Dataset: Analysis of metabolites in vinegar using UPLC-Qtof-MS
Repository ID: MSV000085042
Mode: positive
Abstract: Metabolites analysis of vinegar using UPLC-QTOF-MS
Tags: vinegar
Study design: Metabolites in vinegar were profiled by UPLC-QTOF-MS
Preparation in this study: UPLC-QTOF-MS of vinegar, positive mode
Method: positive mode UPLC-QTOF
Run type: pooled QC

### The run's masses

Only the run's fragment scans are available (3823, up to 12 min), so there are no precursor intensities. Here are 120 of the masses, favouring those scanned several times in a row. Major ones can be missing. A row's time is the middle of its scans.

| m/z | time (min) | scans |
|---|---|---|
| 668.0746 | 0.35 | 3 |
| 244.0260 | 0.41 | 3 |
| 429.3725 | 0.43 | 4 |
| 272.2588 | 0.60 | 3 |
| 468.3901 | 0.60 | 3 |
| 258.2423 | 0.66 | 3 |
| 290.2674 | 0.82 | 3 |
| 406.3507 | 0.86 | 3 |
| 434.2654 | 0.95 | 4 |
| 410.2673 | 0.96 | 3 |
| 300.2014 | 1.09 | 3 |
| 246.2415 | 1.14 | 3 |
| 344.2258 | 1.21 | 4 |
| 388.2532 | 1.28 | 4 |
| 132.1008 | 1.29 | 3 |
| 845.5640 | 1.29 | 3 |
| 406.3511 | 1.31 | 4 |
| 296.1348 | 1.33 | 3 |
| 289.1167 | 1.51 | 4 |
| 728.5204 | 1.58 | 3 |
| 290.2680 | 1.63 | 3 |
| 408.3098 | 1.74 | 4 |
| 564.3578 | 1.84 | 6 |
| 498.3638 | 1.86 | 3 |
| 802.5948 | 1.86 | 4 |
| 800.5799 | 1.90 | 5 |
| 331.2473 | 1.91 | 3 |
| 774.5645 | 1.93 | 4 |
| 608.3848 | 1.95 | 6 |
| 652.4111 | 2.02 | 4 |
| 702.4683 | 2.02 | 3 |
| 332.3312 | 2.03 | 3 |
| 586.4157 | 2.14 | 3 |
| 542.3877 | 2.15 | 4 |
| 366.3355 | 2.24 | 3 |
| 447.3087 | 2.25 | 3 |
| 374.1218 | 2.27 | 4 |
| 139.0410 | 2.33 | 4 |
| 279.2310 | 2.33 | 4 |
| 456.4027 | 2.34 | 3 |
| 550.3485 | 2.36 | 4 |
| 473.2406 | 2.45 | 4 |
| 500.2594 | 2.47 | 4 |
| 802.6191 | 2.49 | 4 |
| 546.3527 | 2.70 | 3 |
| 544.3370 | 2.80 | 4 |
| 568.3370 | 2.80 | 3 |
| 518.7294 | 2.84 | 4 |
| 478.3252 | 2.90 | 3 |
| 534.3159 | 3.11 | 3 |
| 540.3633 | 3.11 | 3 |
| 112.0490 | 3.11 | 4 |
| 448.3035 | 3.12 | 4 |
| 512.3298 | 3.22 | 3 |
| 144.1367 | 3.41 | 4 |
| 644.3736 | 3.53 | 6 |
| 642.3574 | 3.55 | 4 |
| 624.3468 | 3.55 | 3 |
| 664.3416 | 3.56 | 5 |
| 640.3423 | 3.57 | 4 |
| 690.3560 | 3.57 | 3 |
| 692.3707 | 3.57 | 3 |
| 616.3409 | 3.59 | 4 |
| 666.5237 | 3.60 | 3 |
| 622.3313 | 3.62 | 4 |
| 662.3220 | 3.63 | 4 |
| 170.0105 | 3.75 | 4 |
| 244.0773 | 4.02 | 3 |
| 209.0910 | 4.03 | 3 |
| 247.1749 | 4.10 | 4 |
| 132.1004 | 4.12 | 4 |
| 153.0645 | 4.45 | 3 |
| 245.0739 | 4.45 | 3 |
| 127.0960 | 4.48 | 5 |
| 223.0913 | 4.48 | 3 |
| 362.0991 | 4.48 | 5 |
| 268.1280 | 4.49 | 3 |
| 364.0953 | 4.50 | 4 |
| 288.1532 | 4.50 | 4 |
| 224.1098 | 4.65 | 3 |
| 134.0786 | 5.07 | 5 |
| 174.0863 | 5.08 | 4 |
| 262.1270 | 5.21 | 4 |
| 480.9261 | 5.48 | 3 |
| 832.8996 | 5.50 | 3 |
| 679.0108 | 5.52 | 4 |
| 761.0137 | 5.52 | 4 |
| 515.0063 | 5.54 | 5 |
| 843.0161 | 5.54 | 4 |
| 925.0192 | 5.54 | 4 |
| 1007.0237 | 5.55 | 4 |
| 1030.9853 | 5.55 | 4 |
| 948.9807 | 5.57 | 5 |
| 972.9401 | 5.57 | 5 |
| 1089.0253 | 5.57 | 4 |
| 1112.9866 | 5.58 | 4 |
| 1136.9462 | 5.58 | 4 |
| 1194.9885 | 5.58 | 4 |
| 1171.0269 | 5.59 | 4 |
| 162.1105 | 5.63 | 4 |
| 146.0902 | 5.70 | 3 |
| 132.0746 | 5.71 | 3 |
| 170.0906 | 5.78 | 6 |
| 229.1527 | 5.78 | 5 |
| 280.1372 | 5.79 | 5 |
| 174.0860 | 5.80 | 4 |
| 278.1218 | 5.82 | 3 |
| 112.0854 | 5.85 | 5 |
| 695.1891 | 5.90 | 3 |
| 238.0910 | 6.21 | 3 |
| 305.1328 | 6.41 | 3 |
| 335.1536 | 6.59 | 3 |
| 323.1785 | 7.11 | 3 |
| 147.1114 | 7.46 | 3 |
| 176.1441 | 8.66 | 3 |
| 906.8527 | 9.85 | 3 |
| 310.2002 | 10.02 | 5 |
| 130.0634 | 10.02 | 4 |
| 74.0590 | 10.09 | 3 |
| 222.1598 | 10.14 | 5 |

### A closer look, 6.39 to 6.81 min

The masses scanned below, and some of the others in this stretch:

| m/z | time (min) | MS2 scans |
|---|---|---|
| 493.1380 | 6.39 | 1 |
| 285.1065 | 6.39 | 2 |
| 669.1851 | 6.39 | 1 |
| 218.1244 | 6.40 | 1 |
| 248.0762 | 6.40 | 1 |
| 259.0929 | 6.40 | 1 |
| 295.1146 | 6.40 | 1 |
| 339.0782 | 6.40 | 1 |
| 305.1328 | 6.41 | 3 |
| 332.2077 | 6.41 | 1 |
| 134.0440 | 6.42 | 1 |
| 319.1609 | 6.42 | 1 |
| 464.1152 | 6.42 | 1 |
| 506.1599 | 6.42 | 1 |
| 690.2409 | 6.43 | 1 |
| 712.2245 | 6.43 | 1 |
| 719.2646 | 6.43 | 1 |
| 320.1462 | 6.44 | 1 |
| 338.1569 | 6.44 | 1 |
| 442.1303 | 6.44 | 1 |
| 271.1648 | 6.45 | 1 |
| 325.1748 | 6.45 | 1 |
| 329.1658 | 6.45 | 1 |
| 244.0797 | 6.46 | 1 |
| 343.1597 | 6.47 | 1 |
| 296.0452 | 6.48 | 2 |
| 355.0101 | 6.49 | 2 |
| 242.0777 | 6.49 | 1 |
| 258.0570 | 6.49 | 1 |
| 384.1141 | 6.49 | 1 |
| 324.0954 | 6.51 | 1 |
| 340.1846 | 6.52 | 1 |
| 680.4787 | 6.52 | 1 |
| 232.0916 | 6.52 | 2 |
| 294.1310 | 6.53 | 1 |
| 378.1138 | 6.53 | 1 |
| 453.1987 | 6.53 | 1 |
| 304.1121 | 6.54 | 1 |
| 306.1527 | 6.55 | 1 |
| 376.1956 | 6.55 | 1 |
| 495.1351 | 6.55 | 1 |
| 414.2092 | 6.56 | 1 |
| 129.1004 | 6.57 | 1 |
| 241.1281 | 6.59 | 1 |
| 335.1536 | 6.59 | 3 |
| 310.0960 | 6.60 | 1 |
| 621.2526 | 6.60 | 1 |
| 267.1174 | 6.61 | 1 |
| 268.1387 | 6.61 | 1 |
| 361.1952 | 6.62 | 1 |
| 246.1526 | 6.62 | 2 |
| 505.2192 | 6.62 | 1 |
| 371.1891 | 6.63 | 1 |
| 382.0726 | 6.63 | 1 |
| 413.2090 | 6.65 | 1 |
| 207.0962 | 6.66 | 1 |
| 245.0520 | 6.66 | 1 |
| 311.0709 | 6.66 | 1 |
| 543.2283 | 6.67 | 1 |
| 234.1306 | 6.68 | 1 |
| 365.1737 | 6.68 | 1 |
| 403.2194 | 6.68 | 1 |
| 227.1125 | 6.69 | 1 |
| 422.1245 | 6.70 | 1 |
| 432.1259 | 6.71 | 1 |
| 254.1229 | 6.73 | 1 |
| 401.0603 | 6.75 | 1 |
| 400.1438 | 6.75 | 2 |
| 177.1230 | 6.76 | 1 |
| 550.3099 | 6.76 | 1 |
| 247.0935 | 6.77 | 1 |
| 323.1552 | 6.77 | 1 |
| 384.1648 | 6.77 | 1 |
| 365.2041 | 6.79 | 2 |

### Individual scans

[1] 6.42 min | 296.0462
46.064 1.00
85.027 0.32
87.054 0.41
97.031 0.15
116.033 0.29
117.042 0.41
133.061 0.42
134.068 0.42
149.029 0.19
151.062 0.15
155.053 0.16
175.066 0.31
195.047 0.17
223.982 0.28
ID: By mass alone: 116.033 C4H6NO3+, 87.054 C3H7N2O+, 46.064 C2H8N+. No formula scored well. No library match.

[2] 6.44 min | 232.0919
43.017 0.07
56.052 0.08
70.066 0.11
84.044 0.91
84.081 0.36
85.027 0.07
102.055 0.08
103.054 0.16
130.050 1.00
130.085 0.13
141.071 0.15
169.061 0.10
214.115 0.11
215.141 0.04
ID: Ion formula probably C8H14N3O5+. Class: Carboxylic acids and derivatives.
Peak assignments:
43.017 C2H3O+ (C6H11N3O4 lost)
70.066 C4H8N+ (C4H6N2O5 lost)
84.044 C4H6NO+ (C4H8N2O4 lost)
84.081 C5H10N+ (C3H4N2O5 lost)
85.027 C4H5O2+ (C4H9N3O3 lost)
102.055 C4H8NO2+ (C4H6N2O3 lost)
130.050 C5H8NO3+ (C3H6N2O2 lost)
130.085 C6H12NO2+ (C2H2N2O3 lost)
169.061 C7H9N2O3+ (CH5NO2 lost)

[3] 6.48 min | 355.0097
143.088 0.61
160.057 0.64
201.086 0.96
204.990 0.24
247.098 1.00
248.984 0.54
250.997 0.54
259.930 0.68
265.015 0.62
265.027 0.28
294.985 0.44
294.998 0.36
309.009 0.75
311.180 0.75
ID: No formula scored well. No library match.

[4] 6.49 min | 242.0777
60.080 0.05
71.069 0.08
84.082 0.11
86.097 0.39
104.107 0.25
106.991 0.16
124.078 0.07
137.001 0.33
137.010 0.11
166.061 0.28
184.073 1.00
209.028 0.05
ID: By mass alone: 104.107 C5H14NO+, 86.097 C5H12N+, 84.082 C5H10N+. Commonly read as 104.107 (choline), though other structures fit. Tentative formulas, best first: C7H17NO6P+, score 0.38. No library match.

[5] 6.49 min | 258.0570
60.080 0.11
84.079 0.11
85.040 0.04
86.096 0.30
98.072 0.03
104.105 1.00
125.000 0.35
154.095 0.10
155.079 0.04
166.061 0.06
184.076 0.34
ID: By mass alone: 84.079 C5H10N+, 60.080 C3H10N+. No formula scored well. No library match.

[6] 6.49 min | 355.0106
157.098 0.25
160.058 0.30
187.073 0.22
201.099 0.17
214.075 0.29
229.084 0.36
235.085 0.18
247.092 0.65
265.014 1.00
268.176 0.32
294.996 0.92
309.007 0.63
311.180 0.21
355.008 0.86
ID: Mass differences fit CH2O2 to 309.007. No formula scored well. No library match.

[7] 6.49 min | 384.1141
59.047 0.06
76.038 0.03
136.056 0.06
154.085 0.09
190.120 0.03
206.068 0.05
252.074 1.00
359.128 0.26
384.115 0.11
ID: [M+H]+ of C14H17N5O8, probably S-N6-succinyladenosine, O=C(O)CC(Nc1ncnc2c1ncn2C1OC(CO)C(O)C1O)C(=O)O.
Peak assignments:
154.085 C8H12NO2+
384.115 C14H18N5O8+ precursor
Ranked candidates for C14H17N5O8 [M+H]+:
S-N6-succinyladenosine, O=C(O)CC(Nc1ncnc2c1ncn2C1OC(CO)C(O)C1O)C(=O)O (76%)
something else (24%)

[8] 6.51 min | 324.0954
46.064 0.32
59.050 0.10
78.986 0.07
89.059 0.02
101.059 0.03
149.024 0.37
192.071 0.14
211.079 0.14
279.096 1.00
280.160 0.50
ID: By mass alone: 59.050 C3H7O+, 46.064 C2H8N+. No formula scored well. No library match.

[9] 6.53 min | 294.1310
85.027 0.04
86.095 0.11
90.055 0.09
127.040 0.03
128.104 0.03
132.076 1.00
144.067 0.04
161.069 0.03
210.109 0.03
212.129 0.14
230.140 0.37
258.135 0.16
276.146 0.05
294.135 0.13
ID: By mass alone: 90.055 C3H8NO2+, 86.095 C5H12N+. No formula scored well. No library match.

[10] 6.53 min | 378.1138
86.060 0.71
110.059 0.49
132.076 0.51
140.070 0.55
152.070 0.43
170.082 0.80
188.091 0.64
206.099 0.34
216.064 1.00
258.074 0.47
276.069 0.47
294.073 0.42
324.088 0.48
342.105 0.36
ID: Mass differences fit C6H10O5 to 216.064. By mass alone: 86.060 C4H8NO+. Tentative formulas, best first: C18H20NO8+, score 0.42. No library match.

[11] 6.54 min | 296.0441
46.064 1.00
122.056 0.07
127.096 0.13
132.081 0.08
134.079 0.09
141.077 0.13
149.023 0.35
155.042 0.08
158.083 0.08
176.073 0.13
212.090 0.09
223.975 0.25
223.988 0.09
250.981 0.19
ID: By mass alone: 134.079 C5H12NO3+, 46.064 C2H8N+. No formula scored well. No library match.

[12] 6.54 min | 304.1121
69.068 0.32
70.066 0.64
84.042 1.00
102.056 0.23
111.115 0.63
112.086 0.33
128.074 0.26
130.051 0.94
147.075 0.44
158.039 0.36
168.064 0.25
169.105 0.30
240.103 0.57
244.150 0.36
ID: By mass alone: 111.115 C8H15+, 102.056 C4H8NO2+, 70.066 C4H8N+, 69.068 C5H9+. Commonly read as 70.066 (proline immonium), though other structures fit. No formula scored well. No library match.

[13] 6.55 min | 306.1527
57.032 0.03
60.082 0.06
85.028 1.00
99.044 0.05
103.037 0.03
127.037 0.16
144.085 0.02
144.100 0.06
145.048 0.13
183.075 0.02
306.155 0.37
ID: The ion is C13H24NO7+. Class: Fatty Acyls.
Peak assignments:
60.082 C3H10N+
85.028 C4H5O2+
99.044 C5H7O2+
127.037 C6H7O3+ (C7H17NO4 lost)
144.100 C7H14NO2+ (C6H10O5 lost)
145.048 C6H9O4+ (C7H15NO3 lost)
306.155 C13H24NO7+ precursor

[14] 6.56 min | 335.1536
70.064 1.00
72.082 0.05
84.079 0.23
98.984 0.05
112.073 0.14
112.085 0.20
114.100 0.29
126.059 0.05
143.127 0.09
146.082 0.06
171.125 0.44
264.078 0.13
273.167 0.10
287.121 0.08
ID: By mass alone: 84.079 C5H10N+, 72.082 C4H10N+, 70.064 C4H8N+. Commonly read as 84.079 (lysine or pipecolate immonium), 70.064 (proline immonium), though other structures fit. No formula scored well. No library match.

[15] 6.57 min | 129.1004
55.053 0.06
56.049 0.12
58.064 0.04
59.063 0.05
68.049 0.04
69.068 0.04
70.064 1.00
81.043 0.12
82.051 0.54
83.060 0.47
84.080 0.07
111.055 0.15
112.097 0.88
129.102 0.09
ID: Likely formula C6H12N2O ([M+H]+, ion C6H13N2O+).
Peak assignments:
55.053 C4H7+ (C2H6N2O lost)
56.049 C3H6N+ (C3H7NO lost)
58.064 C3H8N+ (C3H5NO lost)
68.049 C4H6N+ (C2H7NO lost)
69.068 C5H9+ (CH4N2O lost)
70.064 C4H8N+ (C2H5NO lost)
81.043 C4H5N2+
83.060 C4H7N2+ (C2H6O lost)
84.080 C5H10N+ (CH3NO lost)
129.102 C6H13N2O+ precursor

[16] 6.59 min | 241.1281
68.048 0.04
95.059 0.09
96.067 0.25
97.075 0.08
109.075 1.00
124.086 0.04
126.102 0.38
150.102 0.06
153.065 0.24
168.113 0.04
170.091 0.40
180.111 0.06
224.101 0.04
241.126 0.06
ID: Putatively Anserine (C10H16N4O3, [M+H]+): Cn1cncc1CC(N=C(O)CCN)C(=O)O. Belongs to Organic acids and derivatives > Peptidomimetics.
Peak assignments:
68.048 C4H6N+ (C6H11N3O3 lost)
95.059 C5H7N2+ from *Cc1cncn1C
97.075 C5H9N2+ from *Cc1cncn1C
109.075 C6H9N2+ (C4H8N2O3 lost)
124.086 C6H10N3+ (C4H7NO3 lost)
126.102 C6H12N3+ (C4H5NO3 lost)
150.102 C8H12N3+ (C2H5NO3 lost)
153.065 C7H9N2O2+ from *C(Cc1cncn1C)C(=O)O
168.113 C8H14N3O+ (C2H3NO2 lost)
170.091 C7H12N3O2+ (C3H5NO lost)
180.111 C9H14N3O+ (CH3NO2 lost)
224.101 C10H14N3O3+ (NH3 lost)
241.126 C10H17N4O3+ precursor

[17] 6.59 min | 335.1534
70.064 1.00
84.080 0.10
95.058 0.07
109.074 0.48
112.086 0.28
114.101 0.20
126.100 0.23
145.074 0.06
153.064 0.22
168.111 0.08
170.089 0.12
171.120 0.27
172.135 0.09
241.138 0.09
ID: By mass alone: 84.080 C5H10N+, 70.064 C4H8N+. Commonly read as 70.064 (proline immonium), though other structures fit. No formula scored well. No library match.

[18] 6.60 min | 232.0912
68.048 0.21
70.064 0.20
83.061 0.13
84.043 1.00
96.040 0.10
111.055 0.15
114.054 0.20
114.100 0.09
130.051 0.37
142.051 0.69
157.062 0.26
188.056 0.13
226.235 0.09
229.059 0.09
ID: Ion formula probably C8H14N3O5+.
Peak assignments:
68.048 C4H6N+ (C4H8N2O5 lost)
70.064 C4H8N+ (C4H6N2O5 lost)
83.061 C4H7N2+ (C4H7NO5 lost)
84.043 C4H6NO+ (C4H8N2O4 lost)
111.055 C5H7N2O+ (C3H7NO4 lost)
114.054 C5H8NO2+ (C3H6N2O3 lost)
130.051 C5H8NO3+ (C3H6N2O2 lost)
142.051 C6H8NO3+ (C2H6N2O2 lost)
157.062 C6H9N2O3+ (C2H5NO2 lost)
188.056 C7H10NO5+ (CH4N2 lost)

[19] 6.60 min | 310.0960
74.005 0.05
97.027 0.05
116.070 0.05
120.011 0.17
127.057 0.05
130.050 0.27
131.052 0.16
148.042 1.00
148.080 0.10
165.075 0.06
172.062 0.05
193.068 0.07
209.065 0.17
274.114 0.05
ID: By mass alone: 116.070 C5H10NO2+. No formula scored well. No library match.

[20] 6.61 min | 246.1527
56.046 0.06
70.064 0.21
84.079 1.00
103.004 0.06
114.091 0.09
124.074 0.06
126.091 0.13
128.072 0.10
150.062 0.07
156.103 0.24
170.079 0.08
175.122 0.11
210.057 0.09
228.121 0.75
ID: By mass alone: 84.079 C5H10N+, 70.064 C4H8N+. Commonly read as 84.079 (lysine or pipecolate immonium), 70.064 (proline immonium), though other structures fit. No formula scored well. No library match.

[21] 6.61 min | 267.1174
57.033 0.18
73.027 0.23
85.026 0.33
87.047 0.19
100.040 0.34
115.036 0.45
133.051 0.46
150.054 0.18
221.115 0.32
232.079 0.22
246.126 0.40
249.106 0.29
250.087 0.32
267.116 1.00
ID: Mass differences fit H2O to 249.106, H2O + NH3 to 232.079. By mass alone: 100.040 C4H6NO2+, 73.027 C3H5O2+, 57.033 C3H5O+. No formula scored well. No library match.

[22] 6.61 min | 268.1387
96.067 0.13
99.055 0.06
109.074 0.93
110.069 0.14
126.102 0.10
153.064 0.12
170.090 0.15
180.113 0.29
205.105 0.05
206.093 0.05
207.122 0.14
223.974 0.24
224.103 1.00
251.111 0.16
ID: The ion is C11H18N5O3+. Another ion of the same compound would help confirm this.
Peak assignments:
99.055 C4H7N2O+ (C7H11N3O2 lost)
109.074 C6H9N2+ (C5H9N3O3 lost)
110.069 C5H8N3+ (C6H10N2O3 lost)
126.102 C6H12N3+ (C5H6N2O3 lost)
153.064 C7H9N2O2+ (C4H9N3O lost)
170.090 C7H12N3O2+ (C4H6N2O lost)
180.113 C9H14N3O+ (C2H4N2O2 lost)
205.105 C10H13N4O+ (CH5NO2 lost)
206.093 C10H12N3O2+ (CH6N2O lost)
207.122 C10H15N4O+ (CH3NO2 lost)
224.103 C10H14N3O3+ (CH4N2 lost)
251.111 C11H15N4O3+ (NH3 lost)

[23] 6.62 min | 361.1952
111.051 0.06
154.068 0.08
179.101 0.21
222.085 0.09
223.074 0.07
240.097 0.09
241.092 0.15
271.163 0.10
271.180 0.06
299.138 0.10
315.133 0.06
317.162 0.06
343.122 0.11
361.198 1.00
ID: No formula scored well. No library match.

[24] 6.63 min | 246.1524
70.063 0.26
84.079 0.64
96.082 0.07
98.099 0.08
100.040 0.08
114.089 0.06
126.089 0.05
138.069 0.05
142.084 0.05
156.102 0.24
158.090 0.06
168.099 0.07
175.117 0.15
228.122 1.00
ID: By mass alone: 100.040 C4H6NO2+, 96.082 C6H10N+, 84.079 C5H10N+, 70.063 C4H8N+. Commonly read as 84.079 (lysine or pipecolate immonium), 70.063 (proline immonium), though other structures fit. No formula scored well. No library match.

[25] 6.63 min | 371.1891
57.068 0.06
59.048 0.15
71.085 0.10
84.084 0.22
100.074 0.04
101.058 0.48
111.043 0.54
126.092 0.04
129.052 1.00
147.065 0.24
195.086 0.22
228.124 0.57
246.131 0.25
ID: By mass alone: 71.085 C5H11+, 59.048 C3H7O+, 57.068 C4H9+. No formula scored well. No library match.

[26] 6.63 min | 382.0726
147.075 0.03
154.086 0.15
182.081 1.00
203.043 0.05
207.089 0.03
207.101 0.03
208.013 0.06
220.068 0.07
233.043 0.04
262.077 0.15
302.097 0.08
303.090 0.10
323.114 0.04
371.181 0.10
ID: No formula scored well. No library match.

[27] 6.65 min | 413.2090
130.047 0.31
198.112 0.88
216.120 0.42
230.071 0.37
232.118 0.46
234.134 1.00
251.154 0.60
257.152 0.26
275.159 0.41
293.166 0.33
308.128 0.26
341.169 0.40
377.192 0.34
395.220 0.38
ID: Mass differences fit 2 H2O to 377.192. No formula scored well. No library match.

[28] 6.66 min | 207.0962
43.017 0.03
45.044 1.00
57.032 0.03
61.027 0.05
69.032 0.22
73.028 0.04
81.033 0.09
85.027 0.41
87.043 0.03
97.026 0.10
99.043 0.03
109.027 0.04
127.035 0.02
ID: Likely formula C7H14N2O5 ([M+H]+, ion C7H15N2O5+). Class: Organooxygen compounds.
Peak assignments:
61.027 C2H5O2+ (C5H10N2O3 lost)
69.032 C4H5O+ (C3H10N2O4 lost)
81.033 C5H5O+
85.027 C4H5O2+ (C3H10N2O3 lost)
97.026 C5H5O2+
109.027 C6H5O2+
Ranked candidates for C7H14N2O5 [M+H]+:
NC=NC1OC(CO)C(O)C(O)C1O (in silico) (7%)
CN=NC1OC(CO)C(O)C(O)C1O (in silico) (6%)
something else (87%)

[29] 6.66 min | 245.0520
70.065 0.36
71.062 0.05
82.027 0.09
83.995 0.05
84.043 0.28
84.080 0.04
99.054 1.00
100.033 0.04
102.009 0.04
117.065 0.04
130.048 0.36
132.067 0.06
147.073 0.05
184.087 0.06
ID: Elutes with scan 28, and the two masses fit one molecule, C7H14N2O5, as [M+H]+ there and [M+K]+ here. So this ion is probably C7H14KN2O5+.
Peak assignments:
70.065 C4H8N+ (C3H6KNO5 lost)
82.027 C4H4NO+
84.043 C4H6NO+ (C3H8KNO4 lost)
84.080 C5H10N+ (C2H4KNO5 lost)
99.054 C4H7N2O+ (C3H7KO4 lost)
117.065 C4H9N2O2+ (C3H5KO3 lost)
130.048 C5H8NO3+ (C2H6KNO2 lost)
132.067 C5H10NO3+ (C2H4KNO2 lost)

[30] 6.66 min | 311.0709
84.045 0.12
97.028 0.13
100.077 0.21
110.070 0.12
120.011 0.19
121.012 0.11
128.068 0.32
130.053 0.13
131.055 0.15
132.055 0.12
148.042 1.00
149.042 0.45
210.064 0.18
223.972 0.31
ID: By mass alone: 84.045 C4H6NO+. No formula scored well. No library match.

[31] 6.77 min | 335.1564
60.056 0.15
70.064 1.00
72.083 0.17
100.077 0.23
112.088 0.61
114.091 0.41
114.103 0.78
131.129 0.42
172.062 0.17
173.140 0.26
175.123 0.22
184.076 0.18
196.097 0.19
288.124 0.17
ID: By mass alone: 131.129 C5H15N4+, 70.064 C4H8N+. Commonly read as 70.064 (proline immonium), though other structures fit. Tentative formulas, best first: C17H23N2O5+, score 0.10. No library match.

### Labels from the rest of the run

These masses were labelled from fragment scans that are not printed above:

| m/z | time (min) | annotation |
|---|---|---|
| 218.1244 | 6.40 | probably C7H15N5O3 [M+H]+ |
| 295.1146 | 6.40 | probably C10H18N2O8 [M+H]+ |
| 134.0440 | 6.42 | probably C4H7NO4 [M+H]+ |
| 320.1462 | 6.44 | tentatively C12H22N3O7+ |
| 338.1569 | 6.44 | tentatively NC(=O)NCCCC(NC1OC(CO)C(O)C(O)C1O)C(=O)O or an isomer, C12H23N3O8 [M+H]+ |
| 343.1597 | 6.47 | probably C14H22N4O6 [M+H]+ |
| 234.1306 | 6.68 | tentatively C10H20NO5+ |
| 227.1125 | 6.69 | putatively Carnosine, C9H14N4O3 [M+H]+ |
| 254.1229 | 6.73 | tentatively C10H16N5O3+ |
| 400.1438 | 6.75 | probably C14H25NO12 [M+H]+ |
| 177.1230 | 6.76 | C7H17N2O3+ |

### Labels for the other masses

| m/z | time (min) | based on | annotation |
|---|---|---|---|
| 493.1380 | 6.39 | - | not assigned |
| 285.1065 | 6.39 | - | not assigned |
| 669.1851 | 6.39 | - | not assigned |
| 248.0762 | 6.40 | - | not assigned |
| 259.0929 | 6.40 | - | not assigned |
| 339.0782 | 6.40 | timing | probably [M+2Na-H]+ of the molecule that gives 295.1146 (C10H18N2O8) |
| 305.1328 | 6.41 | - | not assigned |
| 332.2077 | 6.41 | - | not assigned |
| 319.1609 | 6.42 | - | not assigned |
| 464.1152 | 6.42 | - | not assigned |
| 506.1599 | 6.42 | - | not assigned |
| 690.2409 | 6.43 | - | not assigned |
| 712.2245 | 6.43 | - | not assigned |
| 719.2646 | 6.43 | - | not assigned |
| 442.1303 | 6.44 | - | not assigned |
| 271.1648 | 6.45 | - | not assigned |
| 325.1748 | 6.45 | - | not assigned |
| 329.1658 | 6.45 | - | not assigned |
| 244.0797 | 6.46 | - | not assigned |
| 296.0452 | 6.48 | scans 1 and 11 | not assigned |
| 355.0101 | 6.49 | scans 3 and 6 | not assigned |
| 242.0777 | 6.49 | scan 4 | not assigned |
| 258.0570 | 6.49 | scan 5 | not assigned |
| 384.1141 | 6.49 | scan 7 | likely S-N6-succinyladenosine, C14H17N5O8 [M+H]+ |
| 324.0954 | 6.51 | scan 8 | not assigned |
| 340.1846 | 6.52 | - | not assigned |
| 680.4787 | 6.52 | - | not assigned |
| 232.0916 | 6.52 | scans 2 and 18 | tentatively C8H14N3O5+ |
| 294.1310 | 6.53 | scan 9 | not assigned |
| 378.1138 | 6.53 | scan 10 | not assigned |
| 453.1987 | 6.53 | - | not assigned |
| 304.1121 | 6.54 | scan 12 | not assigned |
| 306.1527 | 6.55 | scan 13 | C13H24NO7+ |
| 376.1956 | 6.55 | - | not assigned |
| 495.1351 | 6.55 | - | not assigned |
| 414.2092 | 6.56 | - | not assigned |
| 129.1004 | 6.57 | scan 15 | probably C6H12N2O [M+H]+ |
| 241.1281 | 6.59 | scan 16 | putatively Anserine, C10H16N4O3 [M+H]+ |
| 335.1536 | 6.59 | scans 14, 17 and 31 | not assigned |
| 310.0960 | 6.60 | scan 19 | not assigned |
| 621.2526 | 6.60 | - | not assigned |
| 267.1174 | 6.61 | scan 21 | not assigned |
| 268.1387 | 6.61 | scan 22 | probably C11H18N5O3+ |
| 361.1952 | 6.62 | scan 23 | not assigned |
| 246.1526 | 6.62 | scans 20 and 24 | not assigned |
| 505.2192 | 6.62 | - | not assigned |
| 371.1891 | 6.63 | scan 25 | not assigned |
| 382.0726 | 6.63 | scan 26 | not assigned |
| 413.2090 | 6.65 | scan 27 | not assigned |
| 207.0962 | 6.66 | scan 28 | probably C7H14N2O5 [M+H]+ |
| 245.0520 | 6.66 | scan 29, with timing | probably [M+K]+ of the molecule that gives 207.0962 (C7H14N2O5) |
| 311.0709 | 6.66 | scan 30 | not assigned |
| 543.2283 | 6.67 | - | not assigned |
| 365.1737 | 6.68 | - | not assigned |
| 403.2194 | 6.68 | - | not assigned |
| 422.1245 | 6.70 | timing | probably [M+Na]+ of the molecule that gives 400.1438 (C14H25NO12) |
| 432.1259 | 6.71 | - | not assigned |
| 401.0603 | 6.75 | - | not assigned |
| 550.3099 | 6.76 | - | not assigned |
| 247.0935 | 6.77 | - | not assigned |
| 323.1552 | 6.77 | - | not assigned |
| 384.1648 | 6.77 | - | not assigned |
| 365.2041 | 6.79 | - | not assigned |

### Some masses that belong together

- At 6.40 min, 2 masses probably come from one molecule, C10H18N2O8: 295.1146 [M+H]+ and 339.0782 [M+2Na-H]+.
- At 6.66 min, 2 masses probably come from one molecule, C7H14N2O5: 207.0962 [M+H]+ and 245.0520 [M+K]+.
- At 6.75 min, 2 masses probably come from one molecule, C14H25NO12: 400.1438 [M+H]+ and 422.1245 [M+Na]+.